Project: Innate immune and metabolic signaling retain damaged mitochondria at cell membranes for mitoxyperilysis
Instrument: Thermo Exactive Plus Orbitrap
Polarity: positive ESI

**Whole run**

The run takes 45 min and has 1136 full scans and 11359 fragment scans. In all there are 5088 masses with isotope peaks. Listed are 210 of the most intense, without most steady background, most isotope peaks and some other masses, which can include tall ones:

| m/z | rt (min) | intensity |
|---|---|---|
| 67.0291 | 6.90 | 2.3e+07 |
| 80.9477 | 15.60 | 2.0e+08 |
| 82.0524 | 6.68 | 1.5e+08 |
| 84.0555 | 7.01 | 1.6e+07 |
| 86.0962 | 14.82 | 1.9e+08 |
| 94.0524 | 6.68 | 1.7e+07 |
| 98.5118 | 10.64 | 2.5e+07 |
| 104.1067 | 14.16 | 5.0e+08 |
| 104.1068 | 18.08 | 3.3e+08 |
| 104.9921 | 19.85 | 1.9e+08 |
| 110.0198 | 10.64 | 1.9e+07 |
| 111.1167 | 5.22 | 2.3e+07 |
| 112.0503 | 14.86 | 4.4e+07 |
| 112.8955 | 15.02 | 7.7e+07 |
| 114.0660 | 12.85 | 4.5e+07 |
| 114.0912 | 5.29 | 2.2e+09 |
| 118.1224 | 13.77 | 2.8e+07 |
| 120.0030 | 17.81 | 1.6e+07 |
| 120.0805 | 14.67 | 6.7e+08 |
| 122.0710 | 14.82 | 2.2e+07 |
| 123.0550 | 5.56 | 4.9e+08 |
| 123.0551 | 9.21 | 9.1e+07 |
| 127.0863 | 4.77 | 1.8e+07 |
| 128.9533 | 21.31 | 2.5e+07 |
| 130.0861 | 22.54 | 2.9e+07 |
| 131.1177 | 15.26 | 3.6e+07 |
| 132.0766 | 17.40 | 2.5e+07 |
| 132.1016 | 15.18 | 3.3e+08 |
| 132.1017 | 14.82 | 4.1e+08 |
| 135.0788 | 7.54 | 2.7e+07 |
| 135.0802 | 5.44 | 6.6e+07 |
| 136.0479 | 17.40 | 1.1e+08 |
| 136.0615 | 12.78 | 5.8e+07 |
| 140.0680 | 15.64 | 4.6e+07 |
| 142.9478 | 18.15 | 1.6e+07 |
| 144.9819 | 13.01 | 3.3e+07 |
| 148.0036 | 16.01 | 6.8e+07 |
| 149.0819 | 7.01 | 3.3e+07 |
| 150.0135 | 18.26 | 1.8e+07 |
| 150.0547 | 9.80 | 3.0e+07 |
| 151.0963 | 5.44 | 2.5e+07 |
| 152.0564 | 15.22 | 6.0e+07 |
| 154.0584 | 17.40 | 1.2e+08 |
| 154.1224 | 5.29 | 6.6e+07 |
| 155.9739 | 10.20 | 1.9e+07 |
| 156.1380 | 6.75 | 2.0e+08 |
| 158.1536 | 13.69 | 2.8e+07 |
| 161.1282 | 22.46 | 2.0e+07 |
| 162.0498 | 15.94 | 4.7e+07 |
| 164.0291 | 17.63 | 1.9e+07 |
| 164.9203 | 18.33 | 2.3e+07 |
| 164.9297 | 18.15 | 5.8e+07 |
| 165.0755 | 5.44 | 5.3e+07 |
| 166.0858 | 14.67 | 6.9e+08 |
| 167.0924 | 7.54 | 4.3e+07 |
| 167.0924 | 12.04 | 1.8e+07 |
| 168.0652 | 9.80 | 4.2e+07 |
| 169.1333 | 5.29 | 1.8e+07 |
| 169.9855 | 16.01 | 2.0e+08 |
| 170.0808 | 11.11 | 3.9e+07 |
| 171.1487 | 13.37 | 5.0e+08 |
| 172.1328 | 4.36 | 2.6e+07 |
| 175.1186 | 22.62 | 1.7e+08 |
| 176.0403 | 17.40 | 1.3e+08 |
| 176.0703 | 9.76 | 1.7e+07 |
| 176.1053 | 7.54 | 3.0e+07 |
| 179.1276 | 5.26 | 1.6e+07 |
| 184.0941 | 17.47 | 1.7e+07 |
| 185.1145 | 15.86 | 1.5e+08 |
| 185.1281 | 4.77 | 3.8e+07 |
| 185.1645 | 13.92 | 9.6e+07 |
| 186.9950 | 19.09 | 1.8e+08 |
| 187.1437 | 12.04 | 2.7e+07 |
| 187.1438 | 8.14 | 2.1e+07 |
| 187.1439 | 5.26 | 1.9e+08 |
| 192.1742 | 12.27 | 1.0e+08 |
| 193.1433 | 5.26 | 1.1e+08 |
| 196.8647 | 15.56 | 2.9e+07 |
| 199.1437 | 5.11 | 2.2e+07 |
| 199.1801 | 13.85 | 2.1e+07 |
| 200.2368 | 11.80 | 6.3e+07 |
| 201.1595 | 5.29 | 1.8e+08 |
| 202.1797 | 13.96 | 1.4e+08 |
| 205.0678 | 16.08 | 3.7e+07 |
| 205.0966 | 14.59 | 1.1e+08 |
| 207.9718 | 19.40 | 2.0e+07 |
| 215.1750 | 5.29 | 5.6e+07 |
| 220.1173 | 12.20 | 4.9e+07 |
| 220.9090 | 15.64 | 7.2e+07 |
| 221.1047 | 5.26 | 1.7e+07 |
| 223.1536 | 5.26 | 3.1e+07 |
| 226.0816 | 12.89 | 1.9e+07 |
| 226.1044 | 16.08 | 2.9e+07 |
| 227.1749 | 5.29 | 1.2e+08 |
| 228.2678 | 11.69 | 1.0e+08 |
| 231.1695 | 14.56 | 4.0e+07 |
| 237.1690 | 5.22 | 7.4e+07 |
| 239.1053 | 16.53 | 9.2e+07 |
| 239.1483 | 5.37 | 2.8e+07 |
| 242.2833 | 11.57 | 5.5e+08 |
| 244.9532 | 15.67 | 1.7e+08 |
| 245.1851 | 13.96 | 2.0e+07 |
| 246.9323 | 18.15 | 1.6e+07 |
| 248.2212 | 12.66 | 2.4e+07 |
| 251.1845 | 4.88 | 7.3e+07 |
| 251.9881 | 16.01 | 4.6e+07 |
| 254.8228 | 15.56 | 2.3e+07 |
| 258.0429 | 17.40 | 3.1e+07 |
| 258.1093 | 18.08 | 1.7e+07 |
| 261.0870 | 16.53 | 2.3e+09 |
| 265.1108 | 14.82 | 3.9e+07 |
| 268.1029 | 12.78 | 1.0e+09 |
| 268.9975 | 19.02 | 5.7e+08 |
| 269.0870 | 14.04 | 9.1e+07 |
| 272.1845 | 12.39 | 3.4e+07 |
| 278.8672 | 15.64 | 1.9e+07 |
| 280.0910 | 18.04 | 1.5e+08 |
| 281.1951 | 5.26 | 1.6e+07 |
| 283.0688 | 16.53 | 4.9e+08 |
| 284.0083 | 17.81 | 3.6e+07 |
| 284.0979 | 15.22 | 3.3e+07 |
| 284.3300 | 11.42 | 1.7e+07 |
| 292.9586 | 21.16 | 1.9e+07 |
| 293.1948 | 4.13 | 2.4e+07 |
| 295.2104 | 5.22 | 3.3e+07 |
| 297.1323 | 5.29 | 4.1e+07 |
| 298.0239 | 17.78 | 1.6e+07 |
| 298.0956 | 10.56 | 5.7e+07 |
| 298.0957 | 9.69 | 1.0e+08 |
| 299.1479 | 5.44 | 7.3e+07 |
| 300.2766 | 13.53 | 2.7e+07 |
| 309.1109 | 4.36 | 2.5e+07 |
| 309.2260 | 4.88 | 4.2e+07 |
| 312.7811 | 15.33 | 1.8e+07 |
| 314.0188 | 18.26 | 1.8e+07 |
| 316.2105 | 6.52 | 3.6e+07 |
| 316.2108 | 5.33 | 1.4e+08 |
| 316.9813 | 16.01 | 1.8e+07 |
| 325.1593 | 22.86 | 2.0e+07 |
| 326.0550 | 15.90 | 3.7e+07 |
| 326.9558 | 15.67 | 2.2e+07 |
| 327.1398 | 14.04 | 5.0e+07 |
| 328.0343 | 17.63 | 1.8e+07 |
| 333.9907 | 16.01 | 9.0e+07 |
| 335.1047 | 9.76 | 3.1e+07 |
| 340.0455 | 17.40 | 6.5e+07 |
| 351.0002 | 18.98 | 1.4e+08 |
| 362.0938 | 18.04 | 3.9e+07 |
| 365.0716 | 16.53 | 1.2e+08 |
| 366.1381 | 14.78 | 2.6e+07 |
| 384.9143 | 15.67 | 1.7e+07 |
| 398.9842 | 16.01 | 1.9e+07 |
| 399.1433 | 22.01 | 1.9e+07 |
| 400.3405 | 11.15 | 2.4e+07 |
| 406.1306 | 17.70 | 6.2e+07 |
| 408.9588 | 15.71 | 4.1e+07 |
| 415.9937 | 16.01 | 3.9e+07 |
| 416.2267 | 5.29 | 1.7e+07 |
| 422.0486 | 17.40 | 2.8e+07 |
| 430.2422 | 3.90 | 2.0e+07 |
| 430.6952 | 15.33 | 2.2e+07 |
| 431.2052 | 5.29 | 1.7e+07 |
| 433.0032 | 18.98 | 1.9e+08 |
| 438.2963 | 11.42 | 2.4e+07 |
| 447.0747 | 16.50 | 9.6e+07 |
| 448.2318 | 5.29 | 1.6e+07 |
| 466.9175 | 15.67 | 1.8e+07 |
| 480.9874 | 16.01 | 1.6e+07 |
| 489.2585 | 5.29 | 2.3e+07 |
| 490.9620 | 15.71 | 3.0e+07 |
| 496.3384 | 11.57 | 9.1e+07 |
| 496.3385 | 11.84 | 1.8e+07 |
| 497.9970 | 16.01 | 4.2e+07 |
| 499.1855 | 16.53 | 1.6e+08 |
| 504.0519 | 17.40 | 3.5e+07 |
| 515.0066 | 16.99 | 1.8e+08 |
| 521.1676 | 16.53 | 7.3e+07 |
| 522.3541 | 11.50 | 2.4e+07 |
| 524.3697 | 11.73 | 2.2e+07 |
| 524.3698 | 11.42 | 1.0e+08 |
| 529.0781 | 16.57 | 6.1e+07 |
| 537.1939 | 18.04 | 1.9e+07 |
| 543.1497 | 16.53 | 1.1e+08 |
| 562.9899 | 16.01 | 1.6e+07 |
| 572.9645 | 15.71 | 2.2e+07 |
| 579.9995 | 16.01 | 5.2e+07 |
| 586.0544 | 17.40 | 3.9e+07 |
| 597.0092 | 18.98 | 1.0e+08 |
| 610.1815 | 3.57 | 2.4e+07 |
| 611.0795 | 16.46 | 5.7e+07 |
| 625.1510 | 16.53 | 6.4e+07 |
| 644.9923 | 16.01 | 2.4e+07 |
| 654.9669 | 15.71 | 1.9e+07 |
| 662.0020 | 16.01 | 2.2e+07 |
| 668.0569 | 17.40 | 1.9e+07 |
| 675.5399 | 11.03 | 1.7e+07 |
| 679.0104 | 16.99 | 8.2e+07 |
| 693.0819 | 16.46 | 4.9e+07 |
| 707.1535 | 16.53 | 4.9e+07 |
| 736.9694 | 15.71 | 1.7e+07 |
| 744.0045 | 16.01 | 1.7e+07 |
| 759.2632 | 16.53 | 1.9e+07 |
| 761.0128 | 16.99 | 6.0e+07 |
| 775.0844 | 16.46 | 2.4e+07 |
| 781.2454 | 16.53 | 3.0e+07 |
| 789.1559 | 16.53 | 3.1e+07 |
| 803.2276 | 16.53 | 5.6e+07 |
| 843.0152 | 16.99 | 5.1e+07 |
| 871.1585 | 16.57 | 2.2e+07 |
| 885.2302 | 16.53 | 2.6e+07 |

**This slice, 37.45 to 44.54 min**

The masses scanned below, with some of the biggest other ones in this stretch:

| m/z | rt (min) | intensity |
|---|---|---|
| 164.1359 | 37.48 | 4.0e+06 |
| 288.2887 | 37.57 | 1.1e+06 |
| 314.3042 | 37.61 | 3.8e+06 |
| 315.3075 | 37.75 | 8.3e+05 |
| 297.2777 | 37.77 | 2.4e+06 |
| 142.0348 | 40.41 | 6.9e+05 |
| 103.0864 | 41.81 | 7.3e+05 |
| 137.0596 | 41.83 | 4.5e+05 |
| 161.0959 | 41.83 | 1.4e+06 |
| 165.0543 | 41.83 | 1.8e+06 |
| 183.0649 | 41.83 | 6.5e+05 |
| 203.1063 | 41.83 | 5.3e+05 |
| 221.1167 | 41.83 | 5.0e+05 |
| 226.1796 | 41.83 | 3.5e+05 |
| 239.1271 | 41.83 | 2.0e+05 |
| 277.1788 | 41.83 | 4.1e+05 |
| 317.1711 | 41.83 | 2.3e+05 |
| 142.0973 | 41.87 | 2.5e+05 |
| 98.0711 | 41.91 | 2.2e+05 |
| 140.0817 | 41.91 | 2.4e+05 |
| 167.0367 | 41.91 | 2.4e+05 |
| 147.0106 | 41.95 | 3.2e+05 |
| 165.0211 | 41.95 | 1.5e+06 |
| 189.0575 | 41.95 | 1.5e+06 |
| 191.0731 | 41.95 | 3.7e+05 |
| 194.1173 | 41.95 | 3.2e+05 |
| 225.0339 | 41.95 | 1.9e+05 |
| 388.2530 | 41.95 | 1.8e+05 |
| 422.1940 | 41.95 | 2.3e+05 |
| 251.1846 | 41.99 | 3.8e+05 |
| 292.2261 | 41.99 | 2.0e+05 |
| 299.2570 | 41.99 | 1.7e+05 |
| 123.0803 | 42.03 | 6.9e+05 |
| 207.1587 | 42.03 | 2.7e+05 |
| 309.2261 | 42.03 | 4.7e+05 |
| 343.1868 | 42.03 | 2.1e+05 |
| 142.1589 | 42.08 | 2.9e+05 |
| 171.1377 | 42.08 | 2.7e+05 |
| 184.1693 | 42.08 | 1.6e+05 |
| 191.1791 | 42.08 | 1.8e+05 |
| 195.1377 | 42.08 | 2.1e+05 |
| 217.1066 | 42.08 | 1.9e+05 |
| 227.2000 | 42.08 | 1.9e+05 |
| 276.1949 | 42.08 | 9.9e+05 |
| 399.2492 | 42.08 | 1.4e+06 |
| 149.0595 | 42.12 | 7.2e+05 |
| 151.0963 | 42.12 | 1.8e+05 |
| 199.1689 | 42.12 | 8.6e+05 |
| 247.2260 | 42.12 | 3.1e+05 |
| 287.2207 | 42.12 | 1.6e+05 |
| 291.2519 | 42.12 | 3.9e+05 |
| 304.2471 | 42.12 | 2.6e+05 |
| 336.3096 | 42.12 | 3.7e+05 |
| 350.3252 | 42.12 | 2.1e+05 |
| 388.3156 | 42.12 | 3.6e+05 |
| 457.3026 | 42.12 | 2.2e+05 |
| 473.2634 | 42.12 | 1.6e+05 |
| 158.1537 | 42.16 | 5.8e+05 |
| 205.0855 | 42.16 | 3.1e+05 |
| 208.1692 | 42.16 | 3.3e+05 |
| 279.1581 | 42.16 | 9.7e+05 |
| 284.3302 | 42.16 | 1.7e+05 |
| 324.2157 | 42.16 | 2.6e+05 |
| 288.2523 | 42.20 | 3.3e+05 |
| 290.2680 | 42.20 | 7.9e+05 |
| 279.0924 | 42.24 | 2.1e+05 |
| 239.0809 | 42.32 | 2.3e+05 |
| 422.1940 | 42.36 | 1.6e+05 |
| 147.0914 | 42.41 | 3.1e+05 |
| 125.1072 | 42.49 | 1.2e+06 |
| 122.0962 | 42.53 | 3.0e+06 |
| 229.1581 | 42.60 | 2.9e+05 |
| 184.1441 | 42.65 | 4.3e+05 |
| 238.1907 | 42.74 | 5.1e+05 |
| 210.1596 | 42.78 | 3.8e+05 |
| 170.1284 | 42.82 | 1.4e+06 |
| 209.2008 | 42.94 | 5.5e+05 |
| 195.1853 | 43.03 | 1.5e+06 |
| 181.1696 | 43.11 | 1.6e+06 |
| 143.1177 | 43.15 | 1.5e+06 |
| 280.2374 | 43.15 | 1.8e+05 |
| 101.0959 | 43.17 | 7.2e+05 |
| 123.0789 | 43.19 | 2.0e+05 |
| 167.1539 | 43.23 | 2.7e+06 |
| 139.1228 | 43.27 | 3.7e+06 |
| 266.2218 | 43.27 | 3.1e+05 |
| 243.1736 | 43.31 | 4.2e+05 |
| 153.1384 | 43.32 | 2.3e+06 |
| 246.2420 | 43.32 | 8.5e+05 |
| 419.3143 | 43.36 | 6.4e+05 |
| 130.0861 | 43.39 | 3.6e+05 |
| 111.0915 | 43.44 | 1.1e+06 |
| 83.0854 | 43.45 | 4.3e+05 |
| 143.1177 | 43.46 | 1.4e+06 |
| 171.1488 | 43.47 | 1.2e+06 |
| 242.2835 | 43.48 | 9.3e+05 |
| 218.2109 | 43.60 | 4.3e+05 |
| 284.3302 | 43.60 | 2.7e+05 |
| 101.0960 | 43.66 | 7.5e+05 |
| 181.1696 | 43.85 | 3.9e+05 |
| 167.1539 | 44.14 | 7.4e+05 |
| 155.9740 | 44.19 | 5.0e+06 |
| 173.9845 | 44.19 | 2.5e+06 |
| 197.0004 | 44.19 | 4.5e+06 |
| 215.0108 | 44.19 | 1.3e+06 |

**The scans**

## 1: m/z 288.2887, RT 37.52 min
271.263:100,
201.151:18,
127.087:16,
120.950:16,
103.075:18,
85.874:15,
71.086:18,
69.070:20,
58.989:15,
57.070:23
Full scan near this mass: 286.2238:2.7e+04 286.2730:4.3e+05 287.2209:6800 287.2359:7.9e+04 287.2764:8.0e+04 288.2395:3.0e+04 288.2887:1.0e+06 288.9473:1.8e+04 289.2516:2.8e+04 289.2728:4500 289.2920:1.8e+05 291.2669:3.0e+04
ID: Likely formula C17H34O2 ([M+NH4]+, ion C17H38NO2+).
Peaks:
  m/z 57.070 C4H9+
  m/z 69.070 C5H9+
  m/z 71.086 C5H11+
  m/z 103.075 C5H11O2+ (loss of C12H27N)
  m/z 271.263 C17H35O2+ (loss of NH3)

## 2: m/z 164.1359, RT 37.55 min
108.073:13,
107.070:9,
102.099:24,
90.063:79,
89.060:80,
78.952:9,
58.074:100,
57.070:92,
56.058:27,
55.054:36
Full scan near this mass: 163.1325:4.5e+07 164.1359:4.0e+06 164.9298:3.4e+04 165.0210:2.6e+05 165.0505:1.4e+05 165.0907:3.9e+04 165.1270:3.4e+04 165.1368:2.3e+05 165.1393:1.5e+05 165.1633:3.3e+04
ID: Neutral losses: C4H8 to 108.073.

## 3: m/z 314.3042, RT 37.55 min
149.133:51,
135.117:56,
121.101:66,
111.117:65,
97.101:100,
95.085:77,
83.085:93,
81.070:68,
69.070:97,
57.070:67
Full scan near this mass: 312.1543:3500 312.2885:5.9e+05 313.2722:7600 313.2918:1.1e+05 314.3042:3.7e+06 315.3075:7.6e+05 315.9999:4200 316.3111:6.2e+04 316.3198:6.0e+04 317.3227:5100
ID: Likely formula C19H36O2 ([M+NH4]+, ion C19H40NO2+). Likely class: Fatty Acyls.
Peaks:
  m/z 57.070 C4H9+
  m/z 69.070 C5H9+
  m/z 81.070 C6H9+
  m/z 83.085 C6H11+
  m/z 95.085 C7H11+
  m/z 97.101 C7H13+
  m/z 111.117 C8H15+
  m/z 121.101 C9H13+
  m/z 135.117 C10H15+
  m/z 149.133 C11H17+

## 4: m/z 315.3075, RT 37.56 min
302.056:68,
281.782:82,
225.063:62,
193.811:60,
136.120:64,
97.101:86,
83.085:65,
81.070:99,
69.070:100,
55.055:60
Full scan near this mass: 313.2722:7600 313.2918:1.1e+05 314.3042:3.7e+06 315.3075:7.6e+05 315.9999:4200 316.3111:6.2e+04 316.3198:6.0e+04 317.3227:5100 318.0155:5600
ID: Ion formula C19H40NO2+; adduct and structure open. The selected precursor is its M+1 isotope peak.

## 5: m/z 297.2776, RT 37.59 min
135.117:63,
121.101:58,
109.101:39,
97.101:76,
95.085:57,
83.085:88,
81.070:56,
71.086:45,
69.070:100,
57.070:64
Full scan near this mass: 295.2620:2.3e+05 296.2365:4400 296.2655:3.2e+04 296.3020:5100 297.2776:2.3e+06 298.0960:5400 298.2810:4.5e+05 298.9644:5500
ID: Tentatively the lipid FA 18:1 methyl ester (C19H36O2, [M+H]+).
Peaks:
  m/z 57.070 C4H9+
  m/z 69.070 C5H9+
  m/z 71.086 C5H11+
  m/z 81.070 C6H9+
  m/z 83.085 C6H11+
  m/z 95.085 C7H11+
  m/z 97.101 C7H13+
  m/z 109.101 C8H13+ (loss of C11H24O2)
  m/z 121.101 C9H13+
  m/z 135.117 C10H15+

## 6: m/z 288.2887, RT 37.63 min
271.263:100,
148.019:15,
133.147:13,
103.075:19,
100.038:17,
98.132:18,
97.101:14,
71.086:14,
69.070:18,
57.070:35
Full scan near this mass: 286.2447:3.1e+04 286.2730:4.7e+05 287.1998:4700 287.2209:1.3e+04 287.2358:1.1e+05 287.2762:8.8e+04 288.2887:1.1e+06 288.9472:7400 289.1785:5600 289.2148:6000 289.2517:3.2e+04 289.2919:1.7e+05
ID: Likely formula C17H34O2 ([M+NH4]+, ion C17H38NO2+).
Peaks:
  m/z 57.070 C4H9+
  m/z 69.070 C5H9+
  m/z 71.086 C5H11+
  m/z 97.101 C7H13+
  m/z 103.075 C5H11O2+ (loss of C12H27N)
  m/z 271.263 C17H35O2+ (loss of NH3)

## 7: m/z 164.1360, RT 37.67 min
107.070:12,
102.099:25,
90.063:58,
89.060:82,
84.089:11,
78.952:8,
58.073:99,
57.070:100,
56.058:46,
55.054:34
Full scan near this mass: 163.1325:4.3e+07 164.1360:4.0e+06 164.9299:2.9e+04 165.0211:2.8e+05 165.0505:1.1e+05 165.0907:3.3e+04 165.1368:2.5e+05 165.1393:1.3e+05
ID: No confident match or formula.

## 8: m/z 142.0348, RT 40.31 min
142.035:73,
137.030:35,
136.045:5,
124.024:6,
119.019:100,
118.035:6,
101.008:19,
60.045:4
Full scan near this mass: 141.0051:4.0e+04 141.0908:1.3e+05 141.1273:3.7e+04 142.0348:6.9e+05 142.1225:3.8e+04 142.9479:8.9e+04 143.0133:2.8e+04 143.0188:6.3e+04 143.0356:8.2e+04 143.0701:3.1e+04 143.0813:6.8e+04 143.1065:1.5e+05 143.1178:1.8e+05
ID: Likely magnesium adduct ion: MgC4H8NO3+.

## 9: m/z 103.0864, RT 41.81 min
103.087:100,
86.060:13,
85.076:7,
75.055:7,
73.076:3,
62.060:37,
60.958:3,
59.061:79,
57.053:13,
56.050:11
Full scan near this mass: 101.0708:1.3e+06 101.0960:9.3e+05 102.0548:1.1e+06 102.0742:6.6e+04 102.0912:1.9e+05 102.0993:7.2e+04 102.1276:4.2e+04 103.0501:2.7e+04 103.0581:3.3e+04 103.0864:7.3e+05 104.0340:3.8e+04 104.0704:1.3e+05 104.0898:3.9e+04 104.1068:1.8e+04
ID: Ion formula C4H11N2O+; adduct and structure open.
Peaks:
  m/z 56.050 C3H6N+ (loss of CH5NO)
  m/z 59.061 C2H7N2+ (loss of C2H4O)
  m/z 62.060 C2H8NO+ (loss of C2H3N)
  m/z 75.055 C2H7N2O+ (loss of C2H4)
  m/z 85.076 C4H9N2+ (loss of H2O)
  m/z 86.060 C4H8NO+ (loss of NH3)
  m/z 103.087 C4H11N2O+ (precursor)

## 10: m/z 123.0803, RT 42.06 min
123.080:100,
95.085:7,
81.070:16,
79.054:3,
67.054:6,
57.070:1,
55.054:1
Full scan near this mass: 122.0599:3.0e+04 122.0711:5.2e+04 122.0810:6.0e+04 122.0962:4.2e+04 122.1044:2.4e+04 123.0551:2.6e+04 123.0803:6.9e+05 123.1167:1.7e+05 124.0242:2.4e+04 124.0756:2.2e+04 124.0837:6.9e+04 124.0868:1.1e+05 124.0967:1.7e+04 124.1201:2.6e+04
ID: Likely formula C8H10O ([M+H]+, ion C8H11O+). Likely class: Phenols.
Candidates for C8H10O [M+H]+, with the chance of each:
  3,4-Xylenol, Cc1ccc(O)cc1C: 0.06
  2-Methylbenzyl alcohol, Cc1ccccc1CO: 0.04
  2,4-dimethylphenol, Cc1ccc(O)c(C)c1: 0.04
  4-Ethylphenol, CCc1ccc(O)cc1: 0.04
  2,6-Xylenol, Cc1cccc(C)c1O: 0.04
  something else: 0.78
Peaks:
  m/z 57.070 C4H9+ (loss of C4H2O)
  m/z 67.054 C5H7+ (loss of C3H4O)
  m/z 79.054 C6H7+ (loss of C2H4O)
  m/z 81.070 C6H9+ (loss of C2H2O)
  m/z 95.085 C7H11+ (loss of CO)
  m/z 123.080 C8H11O+ (precursor)

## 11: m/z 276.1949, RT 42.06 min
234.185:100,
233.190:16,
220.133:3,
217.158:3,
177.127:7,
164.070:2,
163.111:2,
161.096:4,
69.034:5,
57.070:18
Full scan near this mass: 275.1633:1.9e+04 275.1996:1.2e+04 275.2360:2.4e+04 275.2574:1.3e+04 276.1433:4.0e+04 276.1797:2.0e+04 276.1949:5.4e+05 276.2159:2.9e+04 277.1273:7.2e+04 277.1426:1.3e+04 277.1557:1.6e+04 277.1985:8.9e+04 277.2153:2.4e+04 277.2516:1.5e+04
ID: Ion formula C17H26NO2+; adduct and structure open.
Peaks:
  m/z 57.070 C4H9+
  m/z 69.034 C4H5O+
  m/z 161.096 C11H13O+ (loss of C6H13NO)
  m/z 177.127 C12H17O+ (loss of C5H9NO)
  m/z 233.190 C16H25O+ (loss of HNCO)
  m/z 234.185 C15H24NO+ (loss of C2H2O)

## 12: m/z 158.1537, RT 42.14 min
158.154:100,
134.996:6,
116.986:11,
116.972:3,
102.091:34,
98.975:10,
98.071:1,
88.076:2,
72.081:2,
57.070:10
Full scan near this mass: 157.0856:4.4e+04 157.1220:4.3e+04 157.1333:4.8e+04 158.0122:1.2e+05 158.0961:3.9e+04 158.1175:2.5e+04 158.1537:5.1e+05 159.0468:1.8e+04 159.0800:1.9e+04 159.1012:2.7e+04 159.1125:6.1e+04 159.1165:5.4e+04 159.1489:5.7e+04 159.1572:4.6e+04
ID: Likely formula C9H19NO ([M+H]+, ion C9H20NO+).
Peaks:
  m/z 57.070 C4H9+ (loss of C5H11NO)
  m/z 72.081 C4H10N+ (loss of C5H10O)
  m/z 88.076 C4H10NO+ (loss of C5H10)
  m/z 102.091 C5H12NO+ (loss of C4H8)
  m/z 158.154 C9H20NO+ (precursor)

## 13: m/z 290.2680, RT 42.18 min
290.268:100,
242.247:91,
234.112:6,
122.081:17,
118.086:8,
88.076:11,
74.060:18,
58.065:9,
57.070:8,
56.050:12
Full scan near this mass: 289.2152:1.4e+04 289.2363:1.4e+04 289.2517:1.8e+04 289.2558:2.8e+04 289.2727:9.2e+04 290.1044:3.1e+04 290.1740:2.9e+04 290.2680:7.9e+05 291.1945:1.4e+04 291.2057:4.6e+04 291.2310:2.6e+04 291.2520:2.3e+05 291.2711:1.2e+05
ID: Likely formula C16H35NO3 ([M+H]+, ion C16H36NO3+). Likely class: Organonitrogen compounds.
Candidates for C16H35NO3 [M+H]+, with the chance of each:
  N,N-bis(2-hydroxyethyl)dodecan-1-amine oxide, CCCCCCCCCCCC[N+]([O-])(CCO)CCO: 0.49
  something else: 0.51
Peaks:
  m/z 56.050 C3H6N+
  m/z 57.070 C4H9+
  m/z 58.065 C3H8N+
  m/z 74.060 C3H8NO+
  m/z 88.076 C4H10NO+
  m/z 118.086 C5H12NO2+ (loss of C11H24O)
  m/z 122.081 C4H12NO3+ (loss of C12H24)
  m/z 242.247 C15H32NO+ (loss of CH4O2)
  m/z 290.268 C16H36NO3+ (precursor)

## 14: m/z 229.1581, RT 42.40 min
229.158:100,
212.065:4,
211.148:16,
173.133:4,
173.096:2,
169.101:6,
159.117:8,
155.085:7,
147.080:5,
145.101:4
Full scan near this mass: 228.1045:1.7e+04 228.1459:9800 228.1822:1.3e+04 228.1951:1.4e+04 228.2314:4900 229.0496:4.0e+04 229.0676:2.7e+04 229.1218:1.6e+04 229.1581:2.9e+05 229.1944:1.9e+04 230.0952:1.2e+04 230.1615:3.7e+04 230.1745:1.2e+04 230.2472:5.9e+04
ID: Ion formula C16H21O+; adduct and structure open.
Peaks:
  m/z 145.101 C11H13+ (loss of C5H8O)
  m/z 147.080 C10H11O+ (loss of C6H10)
  m/z 155.085 C12H11+ (loss of C4H10O)
  m/z 159.117 C12H15+ (loss of C4H6O)
  m/z 169.101 C13H13+ (loss of C3H8O)
  m/z 173.096 C12H13O+ (loss of C4H8)
  m/z 173.133 C13H17+ (loss of C3H4O)
  m/z 211.148 C16H19+ (loss of H2O)
  m/z 229.158 C16H21O+ (precursor)

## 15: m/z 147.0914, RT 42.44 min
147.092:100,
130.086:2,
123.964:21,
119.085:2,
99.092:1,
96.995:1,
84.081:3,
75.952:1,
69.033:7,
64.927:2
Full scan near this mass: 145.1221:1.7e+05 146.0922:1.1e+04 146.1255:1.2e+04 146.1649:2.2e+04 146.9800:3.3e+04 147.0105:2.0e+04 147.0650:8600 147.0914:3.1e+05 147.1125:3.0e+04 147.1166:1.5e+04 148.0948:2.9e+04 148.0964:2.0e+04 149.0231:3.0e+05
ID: Fragments with one fitting formula: 119.085 C9H11+.

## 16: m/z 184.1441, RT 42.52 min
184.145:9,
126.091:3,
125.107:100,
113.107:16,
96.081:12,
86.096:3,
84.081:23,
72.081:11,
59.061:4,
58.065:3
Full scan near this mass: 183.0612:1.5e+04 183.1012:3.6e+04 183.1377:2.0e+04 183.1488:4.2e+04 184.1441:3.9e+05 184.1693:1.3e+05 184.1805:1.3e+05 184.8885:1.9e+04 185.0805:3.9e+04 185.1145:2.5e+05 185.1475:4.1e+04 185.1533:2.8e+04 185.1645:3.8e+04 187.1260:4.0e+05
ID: Best ion formula, uncertain: C9H18N3O+.
Peaks:
  m/z 59.061 C2H7N2+ (loss of C7H11NO)
  m/z 72.081 C4H10N+ (loss of C5H8N2O)
  m/z 84.081 C5H10N+ (loss of C4H8N2O)
  m/z 96.081 C6H10N+ (loss of C3H8N2O)
  m/z 113.107 C6H13N2+ (loss of C3H5NO)
  m/z 125.107 C7H13N2+ (loss of C2H5NO)
  m/z 184.145 C9H18N3O+ (precursor)

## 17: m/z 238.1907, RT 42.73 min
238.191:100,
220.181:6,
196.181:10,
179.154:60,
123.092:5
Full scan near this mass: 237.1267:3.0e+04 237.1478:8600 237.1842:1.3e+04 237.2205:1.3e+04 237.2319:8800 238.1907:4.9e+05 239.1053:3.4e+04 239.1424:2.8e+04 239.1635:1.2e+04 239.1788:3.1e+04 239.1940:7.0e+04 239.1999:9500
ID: Likely formula C13H23N3O ([M+H]+, ion C13H24N3O+).
Peaks:
  m/z 123.092 C7H11N2+ (loss of C6H13NO)
  m/z 179.154 C11H19N2+ (loss of C2H5NO)
  m/z 196.181 C11H22N3+ (loss of C2H2O)
  m/z 220.181 C13H22N3+ (loss of H2O)
  m/z 238.191 C13H24N3O+ (precursor)

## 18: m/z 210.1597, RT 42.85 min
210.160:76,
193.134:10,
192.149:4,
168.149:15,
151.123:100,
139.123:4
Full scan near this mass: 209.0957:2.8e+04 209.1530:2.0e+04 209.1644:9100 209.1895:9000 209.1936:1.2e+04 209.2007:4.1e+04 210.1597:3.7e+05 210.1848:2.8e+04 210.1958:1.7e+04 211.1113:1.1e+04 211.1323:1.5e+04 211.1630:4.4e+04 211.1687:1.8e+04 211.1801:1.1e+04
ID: Likely formula C11H19N3O ([M+H]+, ion C11H20N3O+).
Peaks:
  m/z 139.123 C8H15N2+ (loss of C3H5NO)
  m/z 151.123 C9H15N2+ (loss of C2H5NO)
  m/z 168.149 C9H18N3+ (loss of C2H2O)
  m/z 193.134 C11H17N2O+ (loss of NH3)
  m/z 210.160 C11H20N3O+ (precursor)

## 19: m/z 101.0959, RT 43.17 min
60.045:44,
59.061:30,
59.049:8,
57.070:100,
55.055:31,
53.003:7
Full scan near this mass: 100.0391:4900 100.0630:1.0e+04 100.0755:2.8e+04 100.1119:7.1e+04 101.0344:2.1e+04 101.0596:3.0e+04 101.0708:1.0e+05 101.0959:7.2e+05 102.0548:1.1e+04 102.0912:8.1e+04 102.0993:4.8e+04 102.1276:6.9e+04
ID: Likely formula C6H12O ([M+H]+, ion C6H13O+). Likely class: Organooxygen compounds.
Candidates, with the chance of each:
  n-Butyl vinyl ether, C=COCCCC as [M+H]+: 0.16
  2-Butoxyethanol, CCCCOCCO as [M+H-H2O]+: 0.04
  1-ethenoxy-2-methylpropane, C=COCC(C)C as [M+H]+: 0.04
  3-methylpentanal, CCC(C)CC=O as [M+H]+: 0.03
  3,3-Dimethylbutyraldehyde, CC(C)(C)CC=O as [M+H]+: 0.03
  something else: 0.70
Peaks:
  m/z 55.055 C4H7+ (loss of C2H6O)
  m/z 57.070 C4H9+ (loss of C2H4O)
  m/z 59.049 C3H7O+ (loss of C3H6)

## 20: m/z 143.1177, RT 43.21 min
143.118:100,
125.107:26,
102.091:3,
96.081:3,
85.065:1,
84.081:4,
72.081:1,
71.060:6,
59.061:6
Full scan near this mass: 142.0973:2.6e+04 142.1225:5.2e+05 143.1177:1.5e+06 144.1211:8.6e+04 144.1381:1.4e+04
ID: Ion formula C7H15N2O+; adduct and structure open.
Peaks:
  m/z 59.061 C2H7N2+ (loss of C5H8O)
  m/z 71.060 C3H7N2+ (loss of C4H8O)
  m/z 72.081 C4H10N+ (loss of C3H5NO)
  m/z 84.081 C5H10N+ (loss of C2H5NO)
  m/z 85.065 C5H9O+ (loss of C2H6N2)
  m/z 96.081 C6H10N+ (loss of CH5NO)
  m/z 102.091 C5H12NO+ (loss of C2H3N)
  m/z 125.107 C7H13N2+ (loss of H2O)
  m/z 143.118 C7H15N2O+ (precursor)

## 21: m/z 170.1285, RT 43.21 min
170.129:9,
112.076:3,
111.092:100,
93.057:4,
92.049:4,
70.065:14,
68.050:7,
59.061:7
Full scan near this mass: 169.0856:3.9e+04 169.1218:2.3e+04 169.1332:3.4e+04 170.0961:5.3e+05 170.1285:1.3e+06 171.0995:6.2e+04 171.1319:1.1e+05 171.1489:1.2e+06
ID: Ion formula C8H16N3O+; adduct and structure open.
Peaks:
  m/z 59.061 C2H7N2+ (loss of C6H9NO)
  m/z 68.050 C4H6N+ (loss of C4H10N2O)
  m/z 70.065 C4H8N+ (loss of C4H8N2O)
  m/z 92.049 C6H6N+
  m/z 111.092 C6H11N2+ (loss of C2H5NO)
  m/z 170.129 C8H16N3O+ (precursor)

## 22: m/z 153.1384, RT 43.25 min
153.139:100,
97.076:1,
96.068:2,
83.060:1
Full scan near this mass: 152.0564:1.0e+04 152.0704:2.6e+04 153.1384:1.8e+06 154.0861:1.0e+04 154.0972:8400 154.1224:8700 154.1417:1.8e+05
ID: Ion formula C9H17N2+; adduct and structure open.
Peaks:
  m/z 83.060 C4H7N2+ (loss of C5H10)
  m/z 97.076 C5H9N2+ (loss of C4H8)
  m/z 153.139 C9H17N2+ (precursor)

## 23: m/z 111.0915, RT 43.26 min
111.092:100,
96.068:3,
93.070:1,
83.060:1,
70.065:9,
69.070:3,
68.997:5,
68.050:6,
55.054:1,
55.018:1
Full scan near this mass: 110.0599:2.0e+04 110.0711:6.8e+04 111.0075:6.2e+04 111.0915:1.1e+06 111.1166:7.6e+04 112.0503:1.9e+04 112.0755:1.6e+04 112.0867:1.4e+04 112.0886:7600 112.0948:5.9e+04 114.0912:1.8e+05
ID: Ion formula C6H11N2+; adduct and structure open.
Peaks:
  m/z 55.054 C4H7+ (loss of C2H4N2)
  m/z 68.050 C4H6N+ (loss of C2H5N)
  m/z 69.070 C5H9+ (loss of CH2N2)
  m/z 70.065 C4H8N+ (loss of C2H3N)
  m/z 83.060 C4H7N2+ (loss of C2H4)
  m/z 111.092 C6H11N2+ (precursor)

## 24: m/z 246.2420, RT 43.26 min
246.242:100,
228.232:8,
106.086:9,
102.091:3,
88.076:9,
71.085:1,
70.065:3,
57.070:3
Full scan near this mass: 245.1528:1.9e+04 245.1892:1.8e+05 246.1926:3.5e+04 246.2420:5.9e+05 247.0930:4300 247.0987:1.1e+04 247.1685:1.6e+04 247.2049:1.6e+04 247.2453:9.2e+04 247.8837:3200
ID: Ion formula C14H32NO2+; adduct and structure open.
Peaks:
  m/z 57.070 C4H9+ (loss of C10H23NO2)
  m/z 71.085 C5H11+ (loss of C9H21NO2)
  m/z 228.232 C14H30NO+ (loss of H2O)
  m/z 246.242 C14H32NO2+ (precursor)

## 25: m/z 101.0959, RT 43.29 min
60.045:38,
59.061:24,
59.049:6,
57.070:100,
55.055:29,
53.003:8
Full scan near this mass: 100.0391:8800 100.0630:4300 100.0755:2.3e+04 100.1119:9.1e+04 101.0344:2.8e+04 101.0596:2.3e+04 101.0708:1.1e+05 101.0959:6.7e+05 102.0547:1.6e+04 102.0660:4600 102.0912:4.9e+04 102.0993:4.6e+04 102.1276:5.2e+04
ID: Likely formula C6H12O ([M+H]+, ion C6H13O+). Likely class: Organooxygen compounds.
Candidates, with the chance of each:
  n-Butyl vinyl ether, C=COCCCC as [M+H]+: 0.16
  2-Butoxyethanol, CCCCOCCO as [M+H-H2O]+: 0.04
  1-ethenoxy-2-methylpropane, C=COCC(C)C as [M+H]+: 0.04
  3-methylpentanal, CCC(C)CC=O as [M+H]+: 0.03
  3,3-Dimethylbutyraldehyde, CC(C)(C)CC=O as [M+H]+: 0.03
  something else: 0.70
Peaks:
  m/z 55.055 C4H7+ (loss of C2H6O)
  m/z 57.070 C4H9+ (loss of C2H4O)
  m/z 59.049 C3H7O+ (loss of C3H6)

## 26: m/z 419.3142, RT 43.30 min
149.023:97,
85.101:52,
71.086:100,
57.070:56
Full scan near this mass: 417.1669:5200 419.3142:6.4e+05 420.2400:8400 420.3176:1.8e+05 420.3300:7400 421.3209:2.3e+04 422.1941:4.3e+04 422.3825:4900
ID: Formula only (level 4): ion C26H43O4+; adduct uncertain.
Peaks:
  m/z 57.070 C4H9+
  m/z 71.086 C5H11+
  m/z 85.101 C6H13+
  m/z 149.023 C8H5O3+

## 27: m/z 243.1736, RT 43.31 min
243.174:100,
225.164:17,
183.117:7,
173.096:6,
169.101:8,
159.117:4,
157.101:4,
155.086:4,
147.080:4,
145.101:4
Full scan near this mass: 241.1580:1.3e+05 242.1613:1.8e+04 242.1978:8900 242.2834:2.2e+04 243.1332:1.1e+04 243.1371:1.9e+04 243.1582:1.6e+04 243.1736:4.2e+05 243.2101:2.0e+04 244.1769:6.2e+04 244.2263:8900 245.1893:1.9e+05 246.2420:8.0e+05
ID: Ion formula C17H23O+; adduct and structure open.
Candidates, with the chance of each:
  falcarindiol, C=CC(O)C#CC#CC(O)C=CCCCCCCC as [M+H-H2O]+: 0.08
  1,1,4a,6-tetramethyl-2,3,4,9a-tetrahydrofluoren-9-one, Cc1ccc2c(c1)C1(C)CCCC(C)(C)C1C2=O as [M+H]+: 0.05
  something else: 0.87
Peaks:
  m/z 145.101 C11H13+ (loss of C6H10O)
  m/z 147.080 C10H11O+ (loss of C7H12)
  m/z 155.086 C12H11+ (loss of C5H12O)
  m/z 157.101 C12H13+ (loss of C5H10O)
  m/z 159.117 C12H15+ (loss of C5H8O)
  m/z 169.101 C13H13+ (loss of C4H10O)
  m/z 173.096 C12H13O+ (loss of C5H10)
  m/z 183.117 C14H15+ (loss of C3H8O)
  m/z 225.164 C17H21+ (loss of H2O)
  m/z 243.174 C17H23O+ (precursor)

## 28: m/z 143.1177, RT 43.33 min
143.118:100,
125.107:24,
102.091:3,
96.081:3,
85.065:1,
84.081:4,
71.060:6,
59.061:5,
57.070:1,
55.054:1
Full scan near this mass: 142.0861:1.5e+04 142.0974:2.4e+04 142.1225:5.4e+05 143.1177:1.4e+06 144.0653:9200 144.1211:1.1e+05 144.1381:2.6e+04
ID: Ion formula C7H15N2O+; adduct and structure open.
Peaks:
  m/z 59.061 C2H7N2+ (loss of C5H8O)
  m/z 71.060 C3H7N2+ (loss of C4H8O)
  m/z 84.081 C5H10N+ (loss of C2H5NO)
  m/z 85.065 C5H9O+ (loss of C2H6N2)
  m/z 96.081 C6H10N+ (loss of CH5NO)
  m/z 102.091 C5H12NO+ (loss of C2H3N)
  m/z 125.107 C7H13N2+ (loss of H2O)
  m/z 143.118 C7H15N2O+ (precursor)

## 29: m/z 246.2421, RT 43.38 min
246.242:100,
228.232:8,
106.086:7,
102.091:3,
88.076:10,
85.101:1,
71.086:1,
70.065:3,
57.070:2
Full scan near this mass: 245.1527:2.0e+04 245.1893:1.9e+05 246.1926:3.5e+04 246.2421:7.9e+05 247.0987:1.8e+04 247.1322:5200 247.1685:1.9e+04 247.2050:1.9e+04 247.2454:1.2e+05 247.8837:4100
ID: Ion formula C14H32NO2+; adduct and structure open.
Peaks:
  m/z 57.070 C4H9+ (loss of C10H23NO2)
  m/z 71.086 C5H11+ (loss of C9H21NO2)
  m/z 85.101 C6H13+ (loss of C8H19NO2)
  m/z 228.232 C14H30NO+ (loss of H2O)
  m/z 246.242 C14H32NO2+ (precursor)

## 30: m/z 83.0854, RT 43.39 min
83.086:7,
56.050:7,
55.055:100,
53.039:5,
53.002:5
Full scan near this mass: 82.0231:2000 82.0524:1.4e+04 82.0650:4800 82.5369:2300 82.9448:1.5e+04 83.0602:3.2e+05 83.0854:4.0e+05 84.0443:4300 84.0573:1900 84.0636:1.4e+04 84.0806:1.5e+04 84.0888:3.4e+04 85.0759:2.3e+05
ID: Ion formula C6H11+; adduct and structure open.
Peaks:
  m/z 53.039 C4H5+ (loss of C2H6)
  m/z 55.055 C4H7+ (loss of C2H4)
  m/z 83.086 C6H11+ (precursor)

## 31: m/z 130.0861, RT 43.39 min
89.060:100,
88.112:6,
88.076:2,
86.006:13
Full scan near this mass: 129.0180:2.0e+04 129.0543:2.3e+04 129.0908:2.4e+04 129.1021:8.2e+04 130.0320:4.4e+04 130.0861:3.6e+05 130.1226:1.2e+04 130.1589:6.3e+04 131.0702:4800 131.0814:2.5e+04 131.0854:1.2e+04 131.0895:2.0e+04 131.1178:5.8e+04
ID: Ion formula C6H12NO2+; adduct and structure open.
Peaks:
  m/z 89.060 C4H9O2+ (loss of C2H3N)

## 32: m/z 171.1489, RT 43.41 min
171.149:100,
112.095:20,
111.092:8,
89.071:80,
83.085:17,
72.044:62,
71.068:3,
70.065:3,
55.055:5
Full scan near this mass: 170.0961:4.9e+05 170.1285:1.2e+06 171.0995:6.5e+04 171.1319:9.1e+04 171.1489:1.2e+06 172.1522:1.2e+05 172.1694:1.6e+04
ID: Likely formula C9H18N2O ([M+H]+, ion C9H19N2O+).
Candidates for C9H18N2O [M+H]+, with the chance of each:
  3-Cyclohexyl-1,1-dimethylurea, CN(C)C(=O)NC1CCCCC1: 0.28
  something else: 0.72
Peaks:
  m/z 55.055 C4H7+ (loss of C5H12N2O)
  m/z 70.065 C4H8N+ (loss of C5H11NO)
  m/z 72.044 C3H6NO+ (loss of C6H13N)
  m/z 83.085 C6H11+ (loss of C3H8N2O)
  m/z 89.071 C3H9N2O+ (loss of C6H10)
  m/z 111.092 C6H11N2+ (loss of C3H8O)
  m/z 171.149 C9H19N2O+ (precursor)

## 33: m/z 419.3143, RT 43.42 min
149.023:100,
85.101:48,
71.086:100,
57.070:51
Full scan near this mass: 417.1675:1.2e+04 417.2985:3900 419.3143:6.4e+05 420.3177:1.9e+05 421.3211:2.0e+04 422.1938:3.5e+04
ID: The ion is best explained as C26H43O4+.
Peaks:
  m/z 57.070 C4H9+
  m/z 71.086 C5H11+
  m/z 85.101 C6H13+
  m/z 149.023 C8H5O3+

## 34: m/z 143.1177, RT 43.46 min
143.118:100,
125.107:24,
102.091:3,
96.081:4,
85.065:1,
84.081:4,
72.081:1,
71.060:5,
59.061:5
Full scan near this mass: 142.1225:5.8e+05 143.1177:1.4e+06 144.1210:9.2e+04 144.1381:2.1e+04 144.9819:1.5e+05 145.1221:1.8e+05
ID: Ion formula C7H15N2O+; adduct and structure open.
Peaks:
  m/z 59.061 C2H7N2+ (loss of C5H8O)
  m/z 71.060 C3H7N2+ (loss of C4H8O)
  m/z 84.081 C5H10N+ (loss of C2H5NO)
  m/z 85.065 C5H9O+ (loss of C2H6N2)
  m/z 96.081 C6H10N+ (loss of CH5NO)
  m/z 102.091 C5H12NO+ (loss of C2H3N)
  m/z 125.107 C7H13N2+ (loss of H2O)
  m/z 143.118 C7H15N2O+ (precursor)

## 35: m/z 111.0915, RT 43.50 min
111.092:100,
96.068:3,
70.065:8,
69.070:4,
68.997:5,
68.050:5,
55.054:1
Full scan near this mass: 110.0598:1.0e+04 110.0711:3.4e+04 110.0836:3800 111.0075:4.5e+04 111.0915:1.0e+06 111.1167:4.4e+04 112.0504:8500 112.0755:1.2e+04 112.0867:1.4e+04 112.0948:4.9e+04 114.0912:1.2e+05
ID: Ion formula C6H11N2+; adduct and structure open.
Peaks:
  m/z 55.054 C4H7+ (loss of C2H4N2)
  m/z 68.050 C4H6N+ (loss of C2H5N)
  m/z 69.070 C5H9+ (loss of CH2N2)
  m/z 70.065 C4H8N+ (loss of C2H3N)
  m/z 111.092 C6H11N2+ (precursor)

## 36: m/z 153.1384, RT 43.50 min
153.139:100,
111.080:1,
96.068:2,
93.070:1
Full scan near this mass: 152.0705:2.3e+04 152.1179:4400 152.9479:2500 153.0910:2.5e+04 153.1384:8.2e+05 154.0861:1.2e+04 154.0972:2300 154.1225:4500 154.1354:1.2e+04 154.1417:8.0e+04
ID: Ion formula C9H17N2+; adduct and structure open.
Peaks:
  m/z 93.070 C7H9+ (loss of C2H8N2)
  m/z 153.139 C9H17N2+ (precursor)

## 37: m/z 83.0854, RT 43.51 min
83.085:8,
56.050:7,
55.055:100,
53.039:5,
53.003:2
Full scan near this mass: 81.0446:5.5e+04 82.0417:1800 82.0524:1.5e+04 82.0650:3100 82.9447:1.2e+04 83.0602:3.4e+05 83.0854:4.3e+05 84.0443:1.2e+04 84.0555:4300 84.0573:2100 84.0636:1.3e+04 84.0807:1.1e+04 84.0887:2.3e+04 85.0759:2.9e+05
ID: Ion formula C6H11+; adduct and structure open.
Peaks:
  m/z 53.039 C4H5+ (loss of C2H6)
  m/z 55.055 C4H7+ (loss of C2H4)
  m/z 83.085 C6H11+ (precursor)

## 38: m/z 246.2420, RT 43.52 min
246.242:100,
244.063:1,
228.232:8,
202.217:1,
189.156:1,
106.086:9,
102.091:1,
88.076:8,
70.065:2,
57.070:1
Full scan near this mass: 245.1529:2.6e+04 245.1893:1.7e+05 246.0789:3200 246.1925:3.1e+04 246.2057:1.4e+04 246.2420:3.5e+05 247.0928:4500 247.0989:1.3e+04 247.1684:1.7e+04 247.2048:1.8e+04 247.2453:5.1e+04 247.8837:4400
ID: Ion formula C14H32NO2+; adduct and structure open.
Peaks:
  m/z 57.070 C4H9+ (loss of C10H23NO2)
  m/z 202.217 C12H28NO+ (loss of C2H4O)
  m/z 228.232 C14H30NO+ (loss of H2O)
  m/z 246.242 C14H32NO2+ (precursor)

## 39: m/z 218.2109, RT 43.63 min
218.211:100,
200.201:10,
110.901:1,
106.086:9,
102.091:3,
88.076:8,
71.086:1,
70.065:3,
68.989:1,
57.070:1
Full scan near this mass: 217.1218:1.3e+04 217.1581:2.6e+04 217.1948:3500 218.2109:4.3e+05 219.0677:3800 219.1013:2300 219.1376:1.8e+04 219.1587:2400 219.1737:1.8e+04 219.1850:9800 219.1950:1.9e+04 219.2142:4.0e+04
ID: [M+H]+ of C12H27NO2; best candidate, uncertain: 2-[2-hydroxyethyl(octyl)amino]ethanol, CCCCCCCCN(CCO)CCO. Likely class: Organonitrogen compounds.
Candidates, with the chance of each:
  2-[2-hydroxyethyl(octyl)amino]ethanol, CCCCCCCCN(CCO)CCO as [M+H]+: 0.59
  Dodecanoic acid, CCCCCCCCCCCC(=O)O as [M+NH4]+: 0.07
  something else: 0.34
Peaks:
  m/z 57.070 C4H9+ (loss of C8H19NO2)
  m/z 70.065 C4H8N+
  m/z 71.086 C5H11+ (loss of C7H17NO2)
  m/z 88.076 C4H10NO+ (loss of C8H18O)
  m/z 102.091 C5H12NO+ (loss of C7H16O)
  m/z 106.086 C4H12NO2+ (loss of C8H16)
  m/z 200.201 C12H26NO+ (loss of H2O)
  m/z 218.211 C12H28NO2+ (precursor)

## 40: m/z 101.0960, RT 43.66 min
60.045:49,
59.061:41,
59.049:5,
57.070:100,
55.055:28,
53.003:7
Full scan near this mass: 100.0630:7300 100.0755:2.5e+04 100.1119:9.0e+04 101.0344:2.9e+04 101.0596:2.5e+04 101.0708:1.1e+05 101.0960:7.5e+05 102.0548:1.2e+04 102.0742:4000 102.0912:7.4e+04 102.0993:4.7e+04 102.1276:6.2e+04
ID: Likely formula C6H12O ([M+H]+, ion C6H13O+). Likely class: Organooxygen compounds.
Candidates, with the chance of each:
  n-Butyl vinyl ether, C=COCCCC as [M+H]+: 0.16
  2-Butoxyethanol, CCCCOCCO as [M+H-H2O]+: 0.04
  1-ethenoxy-2-methylpropane, C=COCC(C)C as [M+H]+: 0.04
  3-methylpentanal, CCC(C)CC=O as [M+H]+: 0.03
  3,3-Dimethylbutyraldehyde, CC(C)(C)CC=O as [M+H]+: 0.03
  something else: 0.70
Peaks:
  m/z 55.055 C4H7+ (loss of C2H6O)
  m/z 57.070 C4H9+ (loss of C2H4O)
  m/z 59.049 C3H7O+ (loss of C3H6)

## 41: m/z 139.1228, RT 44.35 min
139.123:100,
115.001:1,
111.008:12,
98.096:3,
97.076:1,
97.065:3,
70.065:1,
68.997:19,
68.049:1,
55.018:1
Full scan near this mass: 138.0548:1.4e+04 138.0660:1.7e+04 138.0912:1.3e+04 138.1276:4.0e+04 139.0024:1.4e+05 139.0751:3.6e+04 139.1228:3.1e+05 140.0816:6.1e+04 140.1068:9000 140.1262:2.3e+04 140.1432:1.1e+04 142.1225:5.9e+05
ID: Best ion formula, uncertain: C8H15N2+. The call may need more than this one scan.

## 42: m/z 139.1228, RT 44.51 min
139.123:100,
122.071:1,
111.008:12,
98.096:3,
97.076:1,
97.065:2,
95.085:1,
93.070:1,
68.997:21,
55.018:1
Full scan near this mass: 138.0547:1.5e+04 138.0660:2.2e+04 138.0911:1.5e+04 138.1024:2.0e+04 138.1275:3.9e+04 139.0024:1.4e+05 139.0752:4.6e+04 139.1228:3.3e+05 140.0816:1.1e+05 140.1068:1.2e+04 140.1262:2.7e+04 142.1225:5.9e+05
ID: Best ion formula, uncertain: C8H15N2+.

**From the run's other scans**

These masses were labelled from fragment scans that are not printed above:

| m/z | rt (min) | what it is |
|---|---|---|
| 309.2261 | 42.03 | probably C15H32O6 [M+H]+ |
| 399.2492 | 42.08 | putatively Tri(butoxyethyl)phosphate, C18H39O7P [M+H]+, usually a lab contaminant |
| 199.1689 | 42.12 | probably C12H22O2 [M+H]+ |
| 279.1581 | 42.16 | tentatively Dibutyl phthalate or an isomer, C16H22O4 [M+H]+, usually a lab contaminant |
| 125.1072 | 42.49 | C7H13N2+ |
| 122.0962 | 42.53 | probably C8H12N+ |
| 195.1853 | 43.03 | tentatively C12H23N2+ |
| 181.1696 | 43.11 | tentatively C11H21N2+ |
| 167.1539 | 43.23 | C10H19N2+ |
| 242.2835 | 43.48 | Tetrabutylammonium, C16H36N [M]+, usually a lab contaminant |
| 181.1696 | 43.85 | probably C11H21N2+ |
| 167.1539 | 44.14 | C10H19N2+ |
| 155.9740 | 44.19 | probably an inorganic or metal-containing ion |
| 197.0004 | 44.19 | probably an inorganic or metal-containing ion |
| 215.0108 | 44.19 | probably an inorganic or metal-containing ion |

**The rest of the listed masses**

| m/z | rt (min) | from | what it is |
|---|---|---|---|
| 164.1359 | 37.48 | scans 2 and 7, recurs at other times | unknown (perhaps background, or a peak's tail) |
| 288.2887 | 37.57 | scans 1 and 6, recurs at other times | probably C17H34O2 [M+NH4]+ (perhaps background, or a peak's tail) |
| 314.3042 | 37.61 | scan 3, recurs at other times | probably C19H36O2 [M+NH4]+ (perhaps background, or a peak's tail) |
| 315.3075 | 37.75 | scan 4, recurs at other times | perhaps an isotope peak of C19H40NO2+ (perhaps background, or a peak's tail) |
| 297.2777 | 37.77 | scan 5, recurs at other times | tentatively FA 18:1 methyl ester, C19H36O2 [M+H]+ (perhaps background, or a peak's tail) |
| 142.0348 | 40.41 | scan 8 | probably a magnesium adduct ion |
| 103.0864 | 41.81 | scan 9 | C4H11N2O+ |
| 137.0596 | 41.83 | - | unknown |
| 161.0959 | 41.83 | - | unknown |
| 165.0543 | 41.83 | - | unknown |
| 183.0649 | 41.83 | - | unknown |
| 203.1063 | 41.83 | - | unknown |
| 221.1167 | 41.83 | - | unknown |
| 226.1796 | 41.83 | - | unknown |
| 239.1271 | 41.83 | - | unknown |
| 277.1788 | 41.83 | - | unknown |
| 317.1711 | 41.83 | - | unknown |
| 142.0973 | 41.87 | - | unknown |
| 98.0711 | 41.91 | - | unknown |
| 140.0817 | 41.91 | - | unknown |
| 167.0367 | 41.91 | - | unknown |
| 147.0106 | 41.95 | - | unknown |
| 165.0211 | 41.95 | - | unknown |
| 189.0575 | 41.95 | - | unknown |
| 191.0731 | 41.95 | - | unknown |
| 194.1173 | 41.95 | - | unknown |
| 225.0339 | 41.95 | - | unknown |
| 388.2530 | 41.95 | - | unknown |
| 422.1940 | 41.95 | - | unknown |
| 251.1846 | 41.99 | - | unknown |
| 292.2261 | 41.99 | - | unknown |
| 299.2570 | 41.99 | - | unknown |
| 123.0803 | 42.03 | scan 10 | probably C8H10O [M+H]+ |
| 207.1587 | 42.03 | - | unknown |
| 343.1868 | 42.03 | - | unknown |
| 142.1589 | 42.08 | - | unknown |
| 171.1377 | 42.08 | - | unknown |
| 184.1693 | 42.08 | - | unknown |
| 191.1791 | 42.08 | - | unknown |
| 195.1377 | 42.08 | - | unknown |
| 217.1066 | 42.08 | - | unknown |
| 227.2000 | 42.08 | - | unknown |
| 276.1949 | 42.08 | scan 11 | C17H26NO2+ |
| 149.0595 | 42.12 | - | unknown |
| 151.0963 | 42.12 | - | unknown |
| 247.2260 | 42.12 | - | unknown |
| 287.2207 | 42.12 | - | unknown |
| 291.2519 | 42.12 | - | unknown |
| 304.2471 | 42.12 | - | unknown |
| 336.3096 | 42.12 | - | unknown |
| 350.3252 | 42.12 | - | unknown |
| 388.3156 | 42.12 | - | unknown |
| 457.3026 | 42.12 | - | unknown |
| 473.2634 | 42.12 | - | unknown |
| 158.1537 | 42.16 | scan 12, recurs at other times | probably C9H19NO [M+H]+ (perhaps background, or a peak's tail) |
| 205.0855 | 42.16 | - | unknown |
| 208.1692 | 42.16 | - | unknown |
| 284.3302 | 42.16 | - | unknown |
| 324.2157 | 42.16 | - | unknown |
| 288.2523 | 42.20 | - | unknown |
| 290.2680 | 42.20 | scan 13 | probably C16H35NO3 [M+H]+ |
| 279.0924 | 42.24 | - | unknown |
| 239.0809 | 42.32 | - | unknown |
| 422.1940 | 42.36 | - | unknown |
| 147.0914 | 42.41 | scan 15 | unknown |
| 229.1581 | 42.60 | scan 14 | C16H21O+ |
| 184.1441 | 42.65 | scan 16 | tentatively C9H18N3O+ |
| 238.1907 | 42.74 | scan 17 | probably C13H23N3O [M+H]+ |
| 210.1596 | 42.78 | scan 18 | probably C11H19N3O [M+H]+ |
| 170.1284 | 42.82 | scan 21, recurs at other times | C8H16N3O+ (perhaps background, or a peak's tail) |
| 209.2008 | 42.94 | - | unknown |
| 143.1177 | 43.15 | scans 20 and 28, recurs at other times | C7H15N2O+ (perhaps background, or a peak's tail) |
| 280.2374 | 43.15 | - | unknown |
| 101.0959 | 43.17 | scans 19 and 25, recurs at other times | probably C6H12O [M+H]+ (perhaps background, or a peak's tail) |
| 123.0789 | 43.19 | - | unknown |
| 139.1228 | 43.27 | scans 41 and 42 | tentatively C8H15N2+ |
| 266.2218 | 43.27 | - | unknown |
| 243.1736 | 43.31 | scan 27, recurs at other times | C17H23O+ (perhaps background, or a peak's tail) |
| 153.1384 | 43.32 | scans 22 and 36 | C9H17N2+ |
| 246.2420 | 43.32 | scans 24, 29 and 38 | C14H32NO2+ |
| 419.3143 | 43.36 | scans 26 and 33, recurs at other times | C26H43O4+ (perhaps background, or a peak's tail) |
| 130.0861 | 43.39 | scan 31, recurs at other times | C6H12NO2+ (perhaps background, or a peak's tail) |
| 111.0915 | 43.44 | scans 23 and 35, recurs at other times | C6H11N2+ (perhaps background, or a peak's tail) |
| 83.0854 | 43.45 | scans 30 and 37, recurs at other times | C6H11+ (perhaps background, or a peak's tail) |
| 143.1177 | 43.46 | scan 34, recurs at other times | C7H15N2O+ (perhaps background, or a peak's tail) |
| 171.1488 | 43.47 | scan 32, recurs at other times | probably C9H18N2O [M+H]+ (perhaps background, or a peak's tail) |
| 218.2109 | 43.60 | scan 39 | tentatively 2-[2-hydroxyethyl(octyl)amino]ethanol, C12H27NO2 [M+H]+, usually a lab contaminant |
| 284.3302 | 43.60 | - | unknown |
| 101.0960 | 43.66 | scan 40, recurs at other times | probably C6H12O [M+H]+ (perhaps background, or a peak's tail) |
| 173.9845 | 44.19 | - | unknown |